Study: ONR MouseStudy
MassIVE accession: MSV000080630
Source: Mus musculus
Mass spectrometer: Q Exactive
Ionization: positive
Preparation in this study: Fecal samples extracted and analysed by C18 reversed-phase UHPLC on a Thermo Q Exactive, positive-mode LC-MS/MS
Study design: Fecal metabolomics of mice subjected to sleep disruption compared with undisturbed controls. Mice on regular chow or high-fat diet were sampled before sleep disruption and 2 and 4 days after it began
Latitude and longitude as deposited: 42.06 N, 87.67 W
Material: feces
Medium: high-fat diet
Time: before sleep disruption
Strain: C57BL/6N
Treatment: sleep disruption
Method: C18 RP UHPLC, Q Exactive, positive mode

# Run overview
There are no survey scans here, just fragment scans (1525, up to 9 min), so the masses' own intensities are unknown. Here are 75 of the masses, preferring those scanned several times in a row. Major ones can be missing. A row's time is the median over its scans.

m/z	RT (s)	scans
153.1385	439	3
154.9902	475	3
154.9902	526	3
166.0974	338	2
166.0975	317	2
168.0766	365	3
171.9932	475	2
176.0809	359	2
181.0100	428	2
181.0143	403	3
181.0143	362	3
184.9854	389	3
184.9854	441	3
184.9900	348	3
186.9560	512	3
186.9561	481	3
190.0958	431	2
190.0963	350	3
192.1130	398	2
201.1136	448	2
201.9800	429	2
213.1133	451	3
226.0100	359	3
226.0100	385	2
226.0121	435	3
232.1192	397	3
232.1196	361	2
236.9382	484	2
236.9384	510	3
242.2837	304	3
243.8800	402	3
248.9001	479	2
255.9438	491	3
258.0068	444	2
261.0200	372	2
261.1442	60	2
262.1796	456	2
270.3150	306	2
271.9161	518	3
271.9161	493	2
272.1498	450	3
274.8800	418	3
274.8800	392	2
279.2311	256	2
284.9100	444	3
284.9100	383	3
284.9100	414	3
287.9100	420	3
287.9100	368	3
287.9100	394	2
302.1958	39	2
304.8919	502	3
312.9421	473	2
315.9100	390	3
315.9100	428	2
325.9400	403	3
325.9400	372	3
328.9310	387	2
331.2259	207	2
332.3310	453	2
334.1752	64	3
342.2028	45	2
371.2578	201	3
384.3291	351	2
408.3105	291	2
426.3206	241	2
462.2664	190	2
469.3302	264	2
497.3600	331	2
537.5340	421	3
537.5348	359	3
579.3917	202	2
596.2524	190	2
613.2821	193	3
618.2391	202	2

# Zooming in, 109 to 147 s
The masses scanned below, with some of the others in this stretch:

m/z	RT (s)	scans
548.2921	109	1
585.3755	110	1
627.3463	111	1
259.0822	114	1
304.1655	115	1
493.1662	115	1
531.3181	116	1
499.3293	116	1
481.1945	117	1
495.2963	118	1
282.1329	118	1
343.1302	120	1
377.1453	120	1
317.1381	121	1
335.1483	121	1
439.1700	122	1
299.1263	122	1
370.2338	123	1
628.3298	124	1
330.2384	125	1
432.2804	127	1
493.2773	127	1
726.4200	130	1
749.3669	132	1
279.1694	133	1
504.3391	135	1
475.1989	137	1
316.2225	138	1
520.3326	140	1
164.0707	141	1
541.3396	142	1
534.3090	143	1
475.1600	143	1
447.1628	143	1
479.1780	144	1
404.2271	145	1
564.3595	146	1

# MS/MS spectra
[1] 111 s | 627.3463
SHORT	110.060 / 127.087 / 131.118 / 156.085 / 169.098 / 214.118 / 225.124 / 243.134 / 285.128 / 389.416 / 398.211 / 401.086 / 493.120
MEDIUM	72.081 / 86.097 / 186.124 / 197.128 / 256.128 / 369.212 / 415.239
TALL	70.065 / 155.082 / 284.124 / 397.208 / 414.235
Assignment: Fragments with one fitting formula: 86.097 C5H12N+, 72.081 C4H10N+, 70.065 C4H8N+. Often a marker: 70.065 (proline immonium); isomers are possible.

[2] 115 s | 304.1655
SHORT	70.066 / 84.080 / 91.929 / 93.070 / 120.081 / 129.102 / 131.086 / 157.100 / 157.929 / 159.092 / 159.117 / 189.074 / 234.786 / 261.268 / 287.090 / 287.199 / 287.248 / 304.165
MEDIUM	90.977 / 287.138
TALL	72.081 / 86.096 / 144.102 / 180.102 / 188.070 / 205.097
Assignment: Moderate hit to Val-trp, CC(C)C(N)C(=O)NC(Cc1c[nH]c2ccccc12)C(=O)O; C16H21N3O3 as [M+H]+. The formula is firmer than the structure. Class: Carboxylic acids and derivatives.
Assigned peaks: 70.066 C4H8N+; 72.081 C4H10N+; 84.080 C5H10N+; 86.096 C5H12N+; 120.081 C8H10N+; 129.102 C6H13N2O+; 144.102 C7H14NO2+; 159.092 C10H11N2+; 180.102 C10H14NO2+; 188.070 C11H10NO2+; 205.097 C11H13N2O2+; 287.138 C16H19N2O3+; 304.165 C16H22N3O3+ precursor

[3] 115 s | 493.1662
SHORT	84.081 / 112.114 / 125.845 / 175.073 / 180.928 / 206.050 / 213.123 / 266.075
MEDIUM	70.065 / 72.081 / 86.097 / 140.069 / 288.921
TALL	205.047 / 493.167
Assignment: Fragments with one fitting formula: 86.097 C5H12N+, 84.081 C5H10N+, 72.081 C4H10N+, 70.065 C4H8N+. Often a marker: 86.097 (leucine or isoleucine immonium), 70.065 (proline immonium); isomers are possible.

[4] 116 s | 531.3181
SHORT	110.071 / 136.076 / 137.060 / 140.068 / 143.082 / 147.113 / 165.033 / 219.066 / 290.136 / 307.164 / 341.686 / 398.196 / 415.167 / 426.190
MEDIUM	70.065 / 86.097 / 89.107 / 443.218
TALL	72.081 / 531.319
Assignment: Best ion formula, uncertain: C28H43N4O6+. (p = 0.54).
Assigned peaks: 70.065 C4H8N+; 72.081 C4H10N+; 86.097 C5H12N+; 89.107 C4H13N2+; 136.076 C8H10NO+; 137.060 C8H9O2+; 143.082 C6H11N2O2+; 147.113 C6H15N2O2+; 290.136 C11H20N3O6+; 307.164 C16H23N2O4+; 398.196 C23H28NO5+; 443.218 C24H31N2O6+; 531.319 C28H43N4O6+ precursor

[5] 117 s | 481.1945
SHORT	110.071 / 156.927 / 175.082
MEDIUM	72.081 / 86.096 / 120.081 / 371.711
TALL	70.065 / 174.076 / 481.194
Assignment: Fragments with one fitting formula: 120.081 C8H10N+, 86.096 C5H12N+, 72.081 C4H10N+, 70.065 C4H8N+. Often a marker: 120.081 (phenylalanine immonium), 86.096 (leucine or isoleucine immonium), 70.065 (proline immonium); isomers are possible.

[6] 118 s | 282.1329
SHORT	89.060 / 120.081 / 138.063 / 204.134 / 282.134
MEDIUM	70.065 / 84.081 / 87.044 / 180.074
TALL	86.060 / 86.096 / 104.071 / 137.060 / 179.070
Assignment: Ion C14H20NO5+, likely [M+H]+ of C14H19NO5; structure open. (p = 0.97).
Assigned peaks: 70.065 C4H8N+; 84.081 C5H10N+; 86.060 C4H8NO+; 86.096 C5H12N+; 87.044 C4H7O2+; 89.060 C4H9O2+; 104.071 C4H10NO2+; 120.081 C8H10N+; 137.060 C8H9O2+; 179.070 C10H11O3+; 282.134 C14H20NO5+ precursor
Chance of each structure for C14H19NO5 [M+H]+: COc1cc(CCC(=O)NCCCC(=O)O)ccc1O 0.48; none of these 0.52

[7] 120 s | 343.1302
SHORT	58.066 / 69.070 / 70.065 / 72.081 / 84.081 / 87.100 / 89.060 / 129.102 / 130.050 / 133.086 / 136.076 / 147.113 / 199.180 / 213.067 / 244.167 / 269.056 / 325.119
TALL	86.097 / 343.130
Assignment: Precursor loses H2O to 325.119. Fragments with one fitting formula: 89.060 C4H9O2+, 86.097 C5H12N+, 84.081 C5H10N+, 72.081 C4H10N+, 70.065 C4H8N+, 69.070 C5H9+, 58.066 C3H8N+. Often a marker: 86.097 (leucine or isoleucine immonium), 70.065 (proline immonium); isomers are possible. Formula candidates: C18H19N2O5+ 0.26.

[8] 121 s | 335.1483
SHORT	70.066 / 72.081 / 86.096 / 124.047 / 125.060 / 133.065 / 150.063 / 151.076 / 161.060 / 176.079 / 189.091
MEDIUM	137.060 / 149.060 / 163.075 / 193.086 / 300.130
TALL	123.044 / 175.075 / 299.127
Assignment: Ion C18H23O6+, likely [M+H]+ of C18H22O6; structure open. (p = 0.95).
Assigned peaks: 123.044 C7H7O2+; 125.060 C7H9O2+; 137.060 C8H9O2+; 149.060 C9H9O2+; 151.076 C9H11O2+; 161.060 C10H9O2+; 163.075 C10H11O2+; 175.075 C11H11O2+; 189.091 C12H13O2+; 193.086 C11H13O3+; 299.127 C18H19O4+

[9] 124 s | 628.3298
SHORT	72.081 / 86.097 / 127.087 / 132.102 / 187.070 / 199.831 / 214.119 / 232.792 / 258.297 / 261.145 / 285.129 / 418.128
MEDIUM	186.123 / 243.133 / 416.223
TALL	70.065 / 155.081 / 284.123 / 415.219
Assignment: Ion C27H46N7O10+, likely [M+H]+ of C27H45N7O10; structure open. (p = 0.90). Likely class: Carboxylic acids and derivatives.
Assigned peaks: 70.065 C4H8N+; 72.081 C4H10N+; 86.097 C5H12N+; 127.087 C6H11N2O+; 132.102 C6H14NO2+; 155.081 C7H11N2O2+; 186.123 C8H16N3O2+; 214.119 C9H16N3O3+; 243.133 C11H19N2O4+; 415.219 C18H31N4O7+

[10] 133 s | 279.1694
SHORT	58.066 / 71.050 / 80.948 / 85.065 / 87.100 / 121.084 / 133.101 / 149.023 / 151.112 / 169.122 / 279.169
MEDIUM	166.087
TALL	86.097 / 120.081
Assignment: Formula C15H22N2O3, ion [M+H]+. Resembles H-Leu-Phe-OH (CC(C)CC(N)C(=O)NC(Cc1ccccc1)C(=O)O) but not peak for peak; possibly an isomer. The spectrum does not separate it from H-Phe-Leu-OH (CC(C)CC(NC(=O)C(N)Cc1ccccc1)C(=O)O). Compound class: Organic acids and derivatives > Carboxylic acids and derivatives.
Assigned peaks: 86.097 C5H12N+; 120.081 C8H10N+; 149.023 C8H5O3+; 166.087 C9H12NO2+; 279.169 C15H23N2O3+ precursor

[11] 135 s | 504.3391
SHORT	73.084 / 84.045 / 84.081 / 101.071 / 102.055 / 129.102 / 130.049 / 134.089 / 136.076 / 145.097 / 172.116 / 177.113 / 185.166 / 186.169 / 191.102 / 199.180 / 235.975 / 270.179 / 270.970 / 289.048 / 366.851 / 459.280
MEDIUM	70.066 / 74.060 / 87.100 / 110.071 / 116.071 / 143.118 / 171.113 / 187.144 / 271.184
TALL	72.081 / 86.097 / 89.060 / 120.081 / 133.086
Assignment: Composition C22H50NO11+; not identified further. (p = 0.93). Likely class: Organooxygen compounds. This scan alone may not settle the call.
Assigned peaks: 89.060 C4H9O2+; 133.086 C6H13O3+; 177.113 C8H17O4+; 459.280 C20H43O11+

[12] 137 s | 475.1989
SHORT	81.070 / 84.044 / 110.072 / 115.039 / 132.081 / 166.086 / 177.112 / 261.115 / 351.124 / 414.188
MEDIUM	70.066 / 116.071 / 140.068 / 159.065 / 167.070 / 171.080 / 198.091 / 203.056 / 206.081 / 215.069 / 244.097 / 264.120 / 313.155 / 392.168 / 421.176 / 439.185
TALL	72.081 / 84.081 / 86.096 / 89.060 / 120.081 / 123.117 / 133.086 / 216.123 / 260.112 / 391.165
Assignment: Fragments with one fitting formula: 132.081 C9H10N+, 123.117 C9H15+, 120.081 C8H10N+, 116.071 C5H10NO2+, 115.039 C5H7O3+, 89.060 C4H9O2+, 86.096 C5H12N+, 84.081 C5H10N+, 84.044 C4H6NO+, 81.070 C6H9+, 72.081 C4H10N+, 70.066 C4H8N+. Often a marker: 120.081 (phenylalanine immonium), 89.060 (polyethylene glycol unit), 86.096 (leucine or isoleucine immonium); isomers are possible.

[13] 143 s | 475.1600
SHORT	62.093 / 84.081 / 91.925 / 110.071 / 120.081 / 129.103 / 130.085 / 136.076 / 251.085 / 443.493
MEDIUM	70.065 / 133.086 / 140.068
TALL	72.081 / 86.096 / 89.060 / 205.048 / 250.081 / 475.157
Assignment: Fragments with one fitting formula: 129.103 C6H13N2O+, 120.081 C8H10N+, 89.060 C4H9O2+, 86.096 C5H12N+, 84.081 C5H10N+, 72.081 C4H10N+, 70.065 C4H8N+. Often a marker: 89.060 (polyethylene glycol unit), 86.096 (leucine or isoleucine immonium), 70.065 (proline immonium); isomers are possible.

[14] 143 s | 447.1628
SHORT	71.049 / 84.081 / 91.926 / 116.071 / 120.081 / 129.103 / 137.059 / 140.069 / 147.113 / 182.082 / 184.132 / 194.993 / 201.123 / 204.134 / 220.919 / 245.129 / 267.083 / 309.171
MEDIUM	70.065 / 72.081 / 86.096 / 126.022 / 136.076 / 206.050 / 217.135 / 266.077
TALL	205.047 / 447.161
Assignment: Fragments with one fitting formula: 120.081 C8H10N+, 116.071 C5H10NO2+, 86.096 C5H12N+, 84.081 C5H10N+, 72.081 C4H10N+, 70.065 C4H8N+. Often a marker: 86.096 (leucine or isoleucine immonium), 70.065 (proline immonium); isomers are possible.

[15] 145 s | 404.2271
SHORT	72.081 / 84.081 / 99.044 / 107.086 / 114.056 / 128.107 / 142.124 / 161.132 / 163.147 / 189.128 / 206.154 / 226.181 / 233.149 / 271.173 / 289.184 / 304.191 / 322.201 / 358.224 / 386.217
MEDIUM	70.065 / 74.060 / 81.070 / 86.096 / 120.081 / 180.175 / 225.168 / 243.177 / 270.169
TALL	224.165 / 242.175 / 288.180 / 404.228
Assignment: Ion C19H34NO8+, likely [M+H]+ of C19H33NO8; structure open. (p = 0.83).
Assigned peaks: 70.065 C4H8N+; 72.081 C4H10N+; 74.060 C3H8NO+; 81.070 C6H9+; 86.096 C5H12N+; 120.081 C8H10N+; 161.132 C12H17+; 163.147 C12H19+; 180.175 C12H22N+; 206.154 C13H20NO+; 224.165 C13H22NO2+; 242.175 C13H24NO3+; 270.169 C14H24NO4+; 288.180 C14H26NO5+; 304.191 C18H26NO3+; 322.201 C18H28NO4+; 358.224 C18H32NO6+; 386.217 C19H32NO7+; 404.228 C19H34NO8+ precursor

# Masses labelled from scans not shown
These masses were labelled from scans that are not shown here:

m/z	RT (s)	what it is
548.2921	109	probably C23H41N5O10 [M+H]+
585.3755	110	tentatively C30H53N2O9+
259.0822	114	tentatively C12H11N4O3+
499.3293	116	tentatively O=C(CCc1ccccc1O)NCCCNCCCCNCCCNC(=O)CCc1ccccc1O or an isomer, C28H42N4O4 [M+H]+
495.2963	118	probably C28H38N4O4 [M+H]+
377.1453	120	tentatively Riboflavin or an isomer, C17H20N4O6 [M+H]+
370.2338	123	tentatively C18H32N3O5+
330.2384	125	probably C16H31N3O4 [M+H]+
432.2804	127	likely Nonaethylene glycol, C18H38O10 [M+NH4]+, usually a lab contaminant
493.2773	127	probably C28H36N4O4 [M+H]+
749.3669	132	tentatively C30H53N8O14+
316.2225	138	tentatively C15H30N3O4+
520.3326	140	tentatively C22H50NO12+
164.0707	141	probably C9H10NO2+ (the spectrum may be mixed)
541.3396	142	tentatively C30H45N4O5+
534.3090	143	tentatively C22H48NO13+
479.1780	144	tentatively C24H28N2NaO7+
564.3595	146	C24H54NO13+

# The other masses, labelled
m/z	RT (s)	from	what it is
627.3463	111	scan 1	no label
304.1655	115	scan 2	tentatively Val-trp or an isomer, C16H21N3O3 [M+H]+
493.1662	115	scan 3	no label
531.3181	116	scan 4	tentatively C28H43N4O6+
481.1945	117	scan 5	no label
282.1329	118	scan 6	probably C14H19NO5 [M+H]+
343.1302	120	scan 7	no label
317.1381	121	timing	probably [M+H-H2O]+ of the molecule that gives 335.1483 (C18H22O6)
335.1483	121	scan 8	probably C18H22O6 [M+H]+
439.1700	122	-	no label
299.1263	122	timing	probably [M+H-2H2O]+ of the molecule that gives 335.1483 (C18H22O6)
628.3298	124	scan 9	probably C27H45N7O10 [M+H]+
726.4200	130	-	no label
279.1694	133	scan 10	tentatively H-Leu-Phe-OH or an isomer, C15H22N2O3 [M+H]+
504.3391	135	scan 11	probably C22H50NO11+
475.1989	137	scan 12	no label
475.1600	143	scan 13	no label
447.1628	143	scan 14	no label
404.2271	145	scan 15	probably C19H33NO8 [M+H]+

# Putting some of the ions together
- At 121 s, 3 masses probably come from one molecule, C18H22O6: 335.1483 [M+H]+, 317.1381 [M+H-H2O]+ and 299.1263 [M+H-2H2O]+.